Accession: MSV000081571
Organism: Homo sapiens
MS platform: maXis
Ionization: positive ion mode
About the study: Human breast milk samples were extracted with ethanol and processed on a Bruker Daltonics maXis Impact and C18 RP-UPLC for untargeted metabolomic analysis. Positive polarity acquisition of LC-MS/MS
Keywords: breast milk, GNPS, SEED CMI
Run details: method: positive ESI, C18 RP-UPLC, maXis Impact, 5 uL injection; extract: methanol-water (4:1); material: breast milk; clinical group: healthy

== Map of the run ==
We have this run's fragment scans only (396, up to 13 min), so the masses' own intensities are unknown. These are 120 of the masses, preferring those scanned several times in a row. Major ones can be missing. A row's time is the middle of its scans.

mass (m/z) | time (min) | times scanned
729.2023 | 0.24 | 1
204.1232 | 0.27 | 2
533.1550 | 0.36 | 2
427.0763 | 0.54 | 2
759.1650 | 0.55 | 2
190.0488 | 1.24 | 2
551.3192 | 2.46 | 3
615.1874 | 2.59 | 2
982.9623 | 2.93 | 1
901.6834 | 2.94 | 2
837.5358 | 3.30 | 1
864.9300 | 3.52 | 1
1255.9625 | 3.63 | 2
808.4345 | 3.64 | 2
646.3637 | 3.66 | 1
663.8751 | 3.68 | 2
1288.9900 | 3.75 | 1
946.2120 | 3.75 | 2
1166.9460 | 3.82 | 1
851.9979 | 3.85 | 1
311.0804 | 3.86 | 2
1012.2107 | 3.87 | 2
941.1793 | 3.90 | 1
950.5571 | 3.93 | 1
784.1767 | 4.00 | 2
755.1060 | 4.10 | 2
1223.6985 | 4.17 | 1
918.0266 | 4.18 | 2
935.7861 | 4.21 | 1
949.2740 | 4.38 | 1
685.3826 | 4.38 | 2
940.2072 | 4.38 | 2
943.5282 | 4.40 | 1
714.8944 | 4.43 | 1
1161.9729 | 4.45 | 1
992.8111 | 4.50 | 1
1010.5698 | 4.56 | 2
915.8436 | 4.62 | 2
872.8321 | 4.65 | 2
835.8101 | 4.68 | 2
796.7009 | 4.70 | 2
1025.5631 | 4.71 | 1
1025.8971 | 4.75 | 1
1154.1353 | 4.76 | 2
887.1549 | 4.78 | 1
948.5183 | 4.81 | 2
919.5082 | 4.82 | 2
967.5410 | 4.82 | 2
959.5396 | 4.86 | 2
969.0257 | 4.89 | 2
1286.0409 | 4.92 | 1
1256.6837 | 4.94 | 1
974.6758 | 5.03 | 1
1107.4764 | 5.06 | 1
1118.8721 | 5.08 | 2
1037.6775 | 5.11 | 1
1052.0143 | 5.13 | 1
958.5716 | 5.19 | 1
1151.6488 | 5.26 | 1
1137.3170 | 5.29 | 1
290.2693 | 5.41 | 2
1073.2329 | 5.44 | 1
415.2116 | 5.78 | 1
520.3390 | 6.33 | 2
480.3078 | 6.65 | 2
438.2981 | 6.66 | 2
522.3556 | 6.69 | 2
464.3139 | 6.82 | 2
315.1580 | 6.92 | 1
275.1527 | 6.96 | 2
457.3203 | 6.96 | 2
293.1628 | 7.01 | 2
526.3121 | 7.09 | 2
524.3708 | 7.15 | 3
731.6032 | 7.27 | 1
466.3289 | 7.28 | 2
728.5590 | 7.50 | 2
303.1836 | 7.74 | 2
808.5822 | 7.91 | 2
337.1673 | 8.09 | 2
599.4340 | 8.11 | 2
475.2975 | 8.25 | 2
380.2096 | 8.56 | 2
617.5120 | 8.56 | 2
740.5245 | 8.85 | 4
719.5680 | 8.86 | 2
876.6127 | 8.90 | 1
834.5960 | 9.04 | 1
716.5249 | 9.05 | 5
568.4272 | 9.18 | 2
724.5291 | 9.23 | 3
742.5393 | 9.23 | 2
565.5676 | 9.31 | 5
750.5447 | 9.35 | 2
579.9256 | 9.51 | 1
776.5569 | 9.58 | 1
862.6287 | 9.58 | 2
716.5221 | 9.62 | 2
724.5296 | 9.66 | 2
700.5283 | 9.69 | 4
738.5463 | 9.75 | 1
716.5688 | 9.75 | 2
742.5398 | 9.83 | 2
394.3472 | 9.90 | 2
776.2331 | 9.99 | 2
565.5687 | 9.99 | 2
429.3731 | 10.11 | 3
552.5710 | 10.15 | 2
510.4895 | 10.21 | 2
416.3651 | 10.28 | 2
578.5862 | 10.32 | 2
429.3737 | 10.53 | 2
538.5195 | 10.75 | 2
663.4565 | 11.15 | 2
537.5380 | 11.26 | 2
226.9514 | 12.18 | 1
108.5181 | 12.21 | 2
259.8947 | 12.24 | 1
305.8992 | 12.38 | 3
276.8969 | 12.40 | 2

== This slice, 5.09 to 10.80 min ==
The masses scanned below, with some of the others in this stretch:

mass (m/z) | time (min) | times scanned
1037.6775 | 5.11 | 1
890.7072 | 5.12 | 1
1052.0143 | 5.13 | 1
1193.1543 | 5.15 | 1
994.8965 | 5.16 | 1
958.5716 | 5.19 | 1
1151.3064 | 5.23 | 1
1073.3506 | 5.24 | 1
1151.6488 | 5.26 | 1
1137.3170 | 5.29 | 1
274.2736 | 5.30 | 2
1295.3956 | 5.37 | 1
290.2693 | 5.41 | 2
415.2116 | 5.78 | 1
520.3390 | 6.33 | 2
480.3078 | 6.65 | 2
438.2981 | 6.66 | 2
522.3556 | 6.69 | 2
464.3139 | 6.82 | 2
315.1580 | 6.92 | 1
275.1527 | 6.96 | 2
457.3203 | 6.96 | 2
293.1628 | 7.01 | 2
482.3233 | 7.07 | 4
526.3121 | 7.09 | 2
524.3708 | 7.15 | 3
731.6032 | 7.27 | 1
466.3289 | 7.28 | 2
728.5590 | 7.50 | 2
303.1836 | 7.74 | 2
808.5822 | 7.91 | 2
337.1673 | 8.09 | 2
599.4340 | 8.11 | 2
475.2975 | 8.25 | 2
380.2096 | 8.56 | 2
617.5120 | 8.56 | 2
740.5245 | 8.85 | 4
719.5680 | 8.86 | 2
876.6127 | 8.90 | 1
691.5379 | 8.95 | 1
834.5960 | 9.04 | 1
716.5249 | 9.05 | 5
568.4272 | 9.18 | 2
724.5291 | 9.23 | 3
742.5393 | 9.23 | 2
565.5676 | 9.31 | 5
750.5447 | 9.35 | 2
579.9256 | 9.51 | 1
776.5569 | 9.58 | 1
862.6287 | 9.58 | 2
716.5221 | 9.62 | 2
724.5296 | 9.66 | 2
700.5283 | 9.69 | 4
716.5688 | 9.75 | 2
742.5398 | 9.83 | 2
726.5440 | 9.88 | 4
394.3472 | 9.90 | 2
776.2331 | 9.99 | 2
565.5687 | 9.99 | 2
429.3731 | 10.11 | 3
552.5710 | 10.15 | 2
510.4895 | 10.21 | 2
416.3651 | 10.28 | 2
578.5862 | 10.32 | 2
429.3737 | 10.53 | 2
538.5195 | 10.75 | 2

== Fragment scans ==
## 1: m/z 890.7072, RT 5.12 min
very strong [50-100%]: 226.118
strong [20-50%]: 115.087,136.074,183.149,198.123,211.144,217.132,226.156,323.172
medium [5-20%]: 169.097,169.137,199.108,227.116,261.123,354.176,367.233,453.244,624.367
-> Small ions: 115.087 C5H11N2O+.

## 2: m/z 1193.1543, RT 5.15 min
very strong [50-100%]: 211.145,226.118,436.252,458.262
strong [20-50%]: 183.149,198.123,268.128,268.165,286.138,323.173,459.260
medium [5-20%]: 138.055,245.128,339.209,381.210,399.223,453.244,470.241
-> Small ions: 138.055 C7H8NO2+.

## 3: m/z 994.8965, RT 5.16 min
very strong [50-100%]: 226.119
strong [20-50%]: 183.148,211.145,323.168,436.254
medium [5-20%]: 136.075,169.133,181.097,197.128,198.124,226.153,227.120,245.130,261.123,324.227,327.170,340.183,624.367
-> No confident match or formula.

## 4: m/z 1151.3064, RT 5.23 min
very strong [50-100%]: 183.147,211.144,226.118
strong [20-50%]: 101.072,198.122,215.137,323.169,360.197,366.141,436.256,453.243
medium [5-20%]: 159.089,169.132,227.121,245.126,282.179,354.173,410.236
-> Small ions: 101.072 C4H9N2O+.

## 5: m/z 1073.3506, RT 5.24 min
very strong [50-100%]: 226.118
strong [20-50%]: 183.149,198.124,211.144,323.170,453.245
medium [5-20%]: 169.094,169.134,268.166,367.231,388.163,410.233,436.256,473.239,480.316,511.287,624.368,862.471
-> Small ions: 169.134 C9H17N2O+.

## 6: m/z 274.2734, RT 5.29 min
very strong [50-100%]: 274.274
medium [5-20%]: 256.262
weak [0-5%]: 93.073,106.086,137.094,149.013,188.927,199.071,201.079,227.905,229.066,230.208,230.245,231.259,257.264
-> The ion is C16H36NO2+. This scan alone may not settle the call.

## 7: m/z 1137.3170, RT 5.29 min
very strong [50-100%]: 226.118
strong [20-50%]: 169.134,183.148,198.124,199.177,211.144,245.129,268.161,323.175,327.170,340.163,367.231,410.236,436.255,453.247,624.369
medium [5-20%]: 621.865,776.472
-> Unassigned.

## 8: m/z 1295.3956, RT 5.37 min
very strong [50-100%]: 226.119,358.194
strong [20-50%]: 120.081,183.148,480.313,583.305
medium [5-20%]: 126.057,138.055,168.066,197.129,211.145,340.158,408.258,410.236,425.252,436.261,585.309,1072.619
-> Small ions: 168.066 C8H10NO3+, 120.081 C8H10N+. Often a marker: 120.081 (phenylalanine immonium); isomers are possible.

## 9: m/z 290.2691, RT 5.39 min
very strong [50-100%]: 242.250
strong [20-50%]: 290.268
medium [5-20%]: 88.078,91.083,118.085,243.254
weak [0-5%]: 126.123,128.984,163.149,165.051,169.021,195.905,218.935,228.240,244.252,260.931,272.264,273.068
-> Ion formula probably C16H36NO3+. This scan alone may not settle the call. (p = 0.83).
Assigned peaks: m/z 290.268 C16H36NO3+ precursor; m/z 242.250 C15H32NO+ (CH4O2 lost)

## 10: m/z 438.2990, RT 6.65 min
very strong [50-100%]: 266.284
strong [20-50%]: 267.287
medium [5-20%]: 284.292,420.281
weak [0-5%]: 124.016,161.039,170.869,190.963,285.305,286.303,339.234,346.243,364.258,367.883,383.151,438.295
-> The ion is C21H45NO6P+. This scan alone may not settle the call. (p = 0.94).
Assigned peaks: m/z 438.295 C21H45NO6P+ precursor; m/z 266.284 C18H36N+ (C3H9O6P lost)

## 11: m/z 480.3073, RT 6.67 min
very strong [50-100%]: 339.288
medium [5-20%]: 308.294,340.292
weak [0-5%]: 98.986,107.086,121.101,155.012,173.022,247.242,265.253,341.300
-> The ion is C23H47NO7P+. This scan alone may not settle the call.

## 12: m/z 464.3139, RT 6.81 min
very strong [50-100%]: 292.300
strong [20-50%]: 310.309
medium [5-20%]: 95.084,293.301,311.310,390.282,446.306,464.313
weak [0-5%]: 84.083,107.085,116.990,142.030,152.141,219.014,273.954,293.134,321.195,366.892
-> C23H47NO6P+; most likely C23H46NO6P as [M+H]+. No structure assigned. This scan alone may not settle the call. (p = 0.71).
Assigned peaks: m/z 464.313 C23H47NO6P+ precursor; m/z 446.306 C23H45NO5P+ (H2O lost); m/z 292.300 C20H38N+ (C3H9O6P lost); m/z 107.085 C8H11+

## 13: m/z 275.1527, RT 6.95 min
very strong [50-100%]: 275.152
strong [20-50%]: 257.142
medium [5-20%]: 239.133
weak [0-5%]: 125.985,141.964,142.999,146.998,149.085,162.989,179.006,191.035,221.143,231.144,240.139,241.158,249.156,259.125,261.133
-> Mass differences fit H2O to 257.142, 2 H2O to 239.133.

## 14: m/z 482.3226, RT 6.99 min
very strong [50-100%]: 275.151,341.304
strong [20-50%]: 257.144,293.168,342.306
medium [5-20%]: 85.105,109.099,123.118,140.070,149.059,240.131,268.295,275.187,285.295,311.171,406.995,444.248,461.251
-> Mass differences fit C2H8NO4P to 341.304. Small ions: 123.118 C9H15+.

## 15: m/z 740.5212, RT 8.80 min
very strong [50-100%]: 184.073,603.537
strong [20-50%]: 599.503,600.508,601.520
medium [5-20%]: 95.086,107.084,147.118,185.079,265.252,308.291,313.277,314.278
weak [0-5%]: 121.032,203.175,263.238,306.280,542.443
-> The ion is C41H75NO8P+. (p = 0.96). Likely class: Glycerophospholipids.
Assigned peaks: m/z 603.537 C39H71O4+ (C2H4NO4P lost); m/z 601.520 C39H69O4+ (C2H6NO4P lost); m/z 306.280 C20H36NO+; m/z 263.238 C18H31O+; m/z 184.073 C5H15NO4P+; m/z 147.118 C11H15+; m/z 95.086 C7H11+

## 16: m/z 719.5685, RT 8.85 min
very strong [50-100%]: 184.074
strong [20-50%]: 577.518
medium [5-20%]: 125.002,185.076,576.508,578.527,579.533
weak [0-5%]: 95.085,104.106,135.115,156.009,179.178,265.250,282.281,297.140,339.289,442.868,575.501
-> C39H80N2O7P+; most likely C39H79N2O7P as [M+H]+. No structure assigned. (p = 0.82).
Assigned peaks: m/z 184.074 C5H15NO4P+

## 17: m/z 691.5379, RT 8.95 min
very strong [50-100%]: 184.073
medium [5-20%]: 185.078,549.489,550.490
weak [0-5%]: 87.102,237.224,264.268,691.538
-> Likely the lipid SM 32:1;O3 (C37H75N2O7P, [M+H]+). (p = 0.70).
Assigned peaks: m/z 691.538 C37H76N2O7P+ precursor; m/z 549.489 C35H65O4+; m/z 184.073 C5H15NO4P+

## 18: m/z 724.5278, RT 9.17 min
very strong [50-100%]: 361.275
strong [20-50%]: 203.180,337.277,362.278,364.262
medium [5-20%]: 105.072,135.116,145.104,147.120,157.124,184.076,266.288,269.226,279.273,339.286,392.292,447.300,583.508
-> The ion is C41H75NO7P+. (p = 1.00). Likely class: Glycerophospholipids.
Assigned peaks: m/z 364.262 C18H39NO4P+; m/z 361.275 C23H37O3+; m/z 203.180 C15H23+; m/z 184.076 C12H10NO+

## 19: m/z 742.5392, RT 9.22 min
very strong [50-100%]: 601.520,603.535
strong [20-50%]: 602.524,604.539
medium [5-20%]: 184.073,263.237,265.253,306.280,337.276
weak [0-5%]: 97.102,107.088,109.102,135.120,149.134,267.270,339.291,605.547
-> The ion is C41H77NO8P+. (p = 0.99). Likely class: Glycerophospholipids.
Assigned peaks: m/z 603.535 C39H71O4+ (C2H6NO4P lost); m/z 601.520 C39H69O4+ (C2H8NO4P lost); m/z 337.276 C21H37O3+; m/z 306.280 C20H36NO+; m/z 265.253 C18H33O+; m/z 263.237 C18H31O+

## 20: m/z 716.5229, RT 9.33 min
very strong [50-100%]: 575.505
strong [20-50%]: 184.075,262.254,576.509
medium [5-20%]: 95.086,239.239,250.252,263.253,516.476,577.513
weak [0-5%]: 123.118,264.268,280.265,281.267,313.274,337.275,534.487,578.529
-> The ion is C39H75NO8P+. (p = 0.93).
Assigned peaks: m/z 575.505 C37H67O4+ (C2H8NO4P lost); m/z 337.275 C21H37O3+; m/z 313.274 C19H37O3+; m/z 280.265 C18H34NO+; m/z 262.254 C18H32N+; m/z 123.118 C9H15+; m/z 95.086 C7H11+

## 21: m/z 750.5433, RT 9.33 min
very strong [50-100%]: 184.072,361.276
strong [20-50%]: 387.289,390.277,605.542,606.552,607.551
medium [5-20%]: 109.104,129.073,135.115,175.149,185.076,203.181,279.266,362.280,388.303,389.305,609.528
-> The ion is C43H77NO7P+. (p = 0.99). Likely class: Glycerophospholipids.
Assigned peaks: m/z 609.528 C41H69O3+ (C2H8NO4P lost); m/z 390.277 C24H38O4+•; m/z 388.303 C28H38N+; m/z 361.276 C23H37O3+; m/z 203.181 C15H23+; m/z 175.149 C13H19+

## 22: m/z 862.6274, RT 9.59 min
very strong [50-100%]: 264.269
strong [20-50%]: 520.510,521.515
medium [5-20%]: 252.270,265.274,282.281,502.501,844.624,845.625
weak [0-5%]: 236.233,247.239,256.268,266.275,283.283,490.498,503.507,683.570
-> [M+H]+ of Hex2Cer 18:1;O2/16:0, C46H87NO13; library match, given at the level the spectrum supports.
Assigned peaks: m/z 520.510 C34H66NO2+; m/z 502.501 C34H64NO+; m/z 282.281 C18H36NO+; m/z 264.269 C18H34N+; m/z 252.270 C17H34N+

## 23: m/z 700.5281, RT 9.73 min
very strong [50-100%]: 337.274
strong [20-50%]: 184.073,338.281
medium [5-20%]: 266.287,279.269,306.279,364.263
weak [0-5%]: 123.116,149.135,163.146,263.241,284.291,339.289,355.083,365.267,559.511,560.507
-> C39H75NO7P+; most likely C39H74NO7P as [M+H]+. No structure assigned. (p = 0.98). Likely class: Glycerophospholipids.
Assigned peaks: m/z 559.511 C37H67O3+ (C2H8NO4P lost); m/z 364.263 C18H39NO4P+; m/z 337.274 C21H37O3+; m/z 279.269 C19H35O+

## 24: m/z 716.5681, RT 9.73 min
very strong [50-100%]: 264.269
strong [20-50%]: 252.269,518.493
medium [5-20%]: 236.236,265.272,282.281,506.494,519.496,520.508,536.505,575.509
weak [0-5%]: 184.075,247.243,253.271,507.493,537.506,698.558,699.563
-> HexCer 34:1;O3, C40H77NO9, [M+H]+ (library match). (hexosylceramide).
Assigned peaks: m/z 698.558 C40H76NO8+ (H2O lost); m/z 536.505 C34H66NO3+ (C6H12O6 lost); m/z 506.494 C33H64NO2+; m/z 282.281 C18H36NO+; m/z 264.269 C18H34N+; m/z 252.269 C17H34N+; m/z 247.243 C18H31+

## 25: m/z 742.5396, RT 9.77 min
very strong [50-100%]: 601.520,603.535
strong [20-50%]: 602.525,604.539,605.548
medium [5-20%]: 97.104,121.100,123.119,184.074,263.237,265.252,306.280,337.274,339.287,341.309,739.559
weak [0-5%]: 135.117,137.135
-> The ion is C41H77NO8P+. (p = 0.99).
Assigned peaks: m/z 603.535 C39H71O4+ (C2H6NO4P lost); m/z 601.520 C39H69O4+ (C2H8NO4P lost); m/z 337.274 C21H37O3+; m/z 306.280 C20H36NO+; m/z 263.237 C18H31O+; m/z 184.074 C5H15NO4P+

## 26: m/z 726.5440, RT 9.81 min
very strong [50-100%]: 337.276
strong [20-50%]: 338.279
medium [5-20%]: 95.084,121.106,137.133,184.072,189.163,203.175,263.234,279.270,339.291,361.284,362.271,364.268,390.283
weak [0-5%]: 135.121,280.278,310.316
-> The ion is C41H77NO7P+. (p = 1.00). Likely class: Glycerophospholipids.
Assigned peaks: m/z 362.271 C22H36NO3+; m/z 339.291 C21H39O3+; m/z 337.276 C21H37O3+; m/z 279.270 C19H35O+; m/z 137.133 C10H17+

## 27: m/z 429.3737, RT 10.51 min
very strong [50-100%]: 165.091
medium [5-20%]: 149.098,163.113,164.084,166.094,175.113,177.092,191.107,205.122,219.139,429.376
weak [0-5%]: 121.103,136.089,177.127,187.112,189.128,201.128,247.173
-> The ion is C29H49O2+. (p = 0.98). Likely class: Prenol lipids.
Chance of each structure for C29H48O2 [M+H]+: Cc1c(C)c2c(c(C)c1O)CCC(C)(C=CCC(C)CCCC(C)CCCC(C)C)O2 (0.26); something else (0.74)
Assigned peaks: m/z 429.376 C29H49O2+ precursor; m/z 219.139 C14H19O2+; m/z 201.128 C14H17O+; m/z 191.107 C12H15O2+; m/z 189.128 C13H17O+; m/z 177.092 C11H13O2+; m/z 175.113 C12H15O+; m/z 165.091 C10H13O2+; m/z 164.084 C10H12O2+•; m/z 163.113 C11H15O+; m/z 149.098 C10H13O+

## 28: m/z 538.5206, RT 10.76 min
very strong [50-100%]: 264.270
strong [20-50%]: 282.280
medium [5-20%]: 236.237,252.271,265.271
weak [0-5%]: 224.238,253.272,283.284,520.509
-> Lipid: Cer 18:1;O2/16:0 (C34H67NO3, [M+H]+). Double-bond positions are not determined.
Assigned peaks: m/z 520.509 C34H66NO2+ (H2O lost); m/z 282.280 C18H36NO+; m/z 264.270 C18H34N+; m/z 252.271 C17H34N+

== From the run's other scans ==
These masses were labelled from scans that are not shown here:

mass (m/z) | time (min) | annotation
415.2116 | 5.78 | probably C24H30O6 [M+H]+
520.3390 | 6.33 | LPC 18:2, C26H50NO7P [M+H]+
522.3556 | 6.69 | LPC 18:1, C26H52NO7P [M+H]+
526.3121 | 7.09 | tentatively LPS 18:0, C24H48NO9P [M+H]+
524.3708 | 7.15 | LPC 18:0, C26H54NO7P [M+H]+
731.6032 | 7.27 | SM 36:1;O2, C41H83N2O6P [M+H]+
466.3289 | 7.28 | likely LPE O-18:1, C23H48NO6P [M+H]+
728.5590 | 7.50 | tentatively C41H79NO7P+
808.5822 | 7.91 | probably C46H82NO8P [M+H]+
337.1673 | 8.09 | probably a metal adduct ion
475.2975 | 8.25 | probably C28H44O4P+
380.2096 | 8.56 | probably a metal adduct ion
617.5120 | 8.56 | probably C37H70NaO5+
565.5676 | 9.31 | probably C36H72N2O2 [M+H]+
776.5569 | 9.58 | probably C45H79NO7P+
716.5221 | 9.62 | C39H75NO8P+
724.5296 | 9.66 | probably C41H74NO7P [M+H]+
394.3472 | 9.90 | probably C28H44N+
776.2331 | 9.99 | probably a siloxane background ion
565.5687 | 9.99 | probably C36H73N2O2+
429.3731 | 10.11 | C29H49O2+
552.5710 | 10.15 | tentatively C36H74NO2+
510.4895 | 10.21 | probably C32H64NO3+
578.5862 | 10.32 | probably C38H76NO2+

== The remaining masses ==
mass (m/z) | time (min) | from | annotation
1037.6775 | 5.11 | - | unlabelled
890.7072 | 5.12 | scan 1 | unlabelled
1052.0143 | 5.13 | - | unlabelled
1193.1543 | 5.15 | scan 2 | unlabelled
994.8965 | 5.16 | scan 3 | unlabelled
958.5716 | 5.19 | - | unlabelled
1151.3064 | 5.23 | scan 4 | unlabelled
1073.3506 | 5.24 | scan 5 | unlabelled
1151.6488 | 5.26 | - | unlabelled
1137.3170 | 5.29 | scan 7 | unlabelled
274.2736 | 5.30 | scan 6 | probably C16H36NO2+
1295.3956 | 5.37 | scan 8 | unlabelled
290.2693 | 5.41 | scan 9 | tentatively C16H36NO3+
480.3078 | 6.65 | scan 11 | probably C23H47NO7P+
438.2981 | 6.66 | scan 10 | probably C21H45NO6P+
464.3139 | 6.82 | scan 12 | probably C23H46NO6P [M+H]+
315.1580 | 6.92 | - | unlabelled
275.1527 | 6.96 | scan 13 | unlabelled
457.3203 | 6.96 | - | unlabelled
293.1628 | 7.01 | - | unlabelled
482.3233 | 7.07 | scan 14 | unlabelled
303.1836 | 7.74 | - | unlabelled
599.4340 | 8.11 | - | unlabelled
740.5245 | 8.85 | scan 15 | C41H75NO8P+
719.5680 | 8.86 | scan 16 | probably C39H79N2O7P [M+H]+
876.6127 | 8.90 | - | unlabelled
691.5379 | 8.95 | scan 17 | likely SM 32:1;O3, C37H75N2O7P [M+H]+
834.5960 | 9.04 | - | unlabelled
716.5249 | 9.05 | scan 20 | C39H75NO8P+
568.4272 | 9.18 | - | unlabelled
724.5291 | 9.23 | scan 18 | C41H75NO7P+
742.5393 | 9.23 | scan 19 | C41H77NO8P+
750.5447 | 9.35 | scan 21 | C43H77NO7P+
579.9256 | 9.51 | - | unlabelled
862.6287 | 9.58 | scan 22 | putatively Hex2Cer 18:1;O2/16:0, C46H87NO13 [M+H]+
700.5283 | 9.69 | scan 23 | probably C39H74NO7P [M+H]+
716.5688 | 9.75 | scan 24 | putatively HexCer 34:1;O3, C40H77NO9 [M+H]+
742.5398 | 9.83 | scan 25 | C41H77NO8P+
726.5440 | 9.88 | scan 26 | C41H77NO7P+
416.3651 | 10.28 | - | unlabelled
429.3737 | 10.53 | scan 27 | C29H49O2+
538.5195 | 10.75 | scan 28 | Cer 18:1;O2/16:0, C34H67NO3 [M+H]+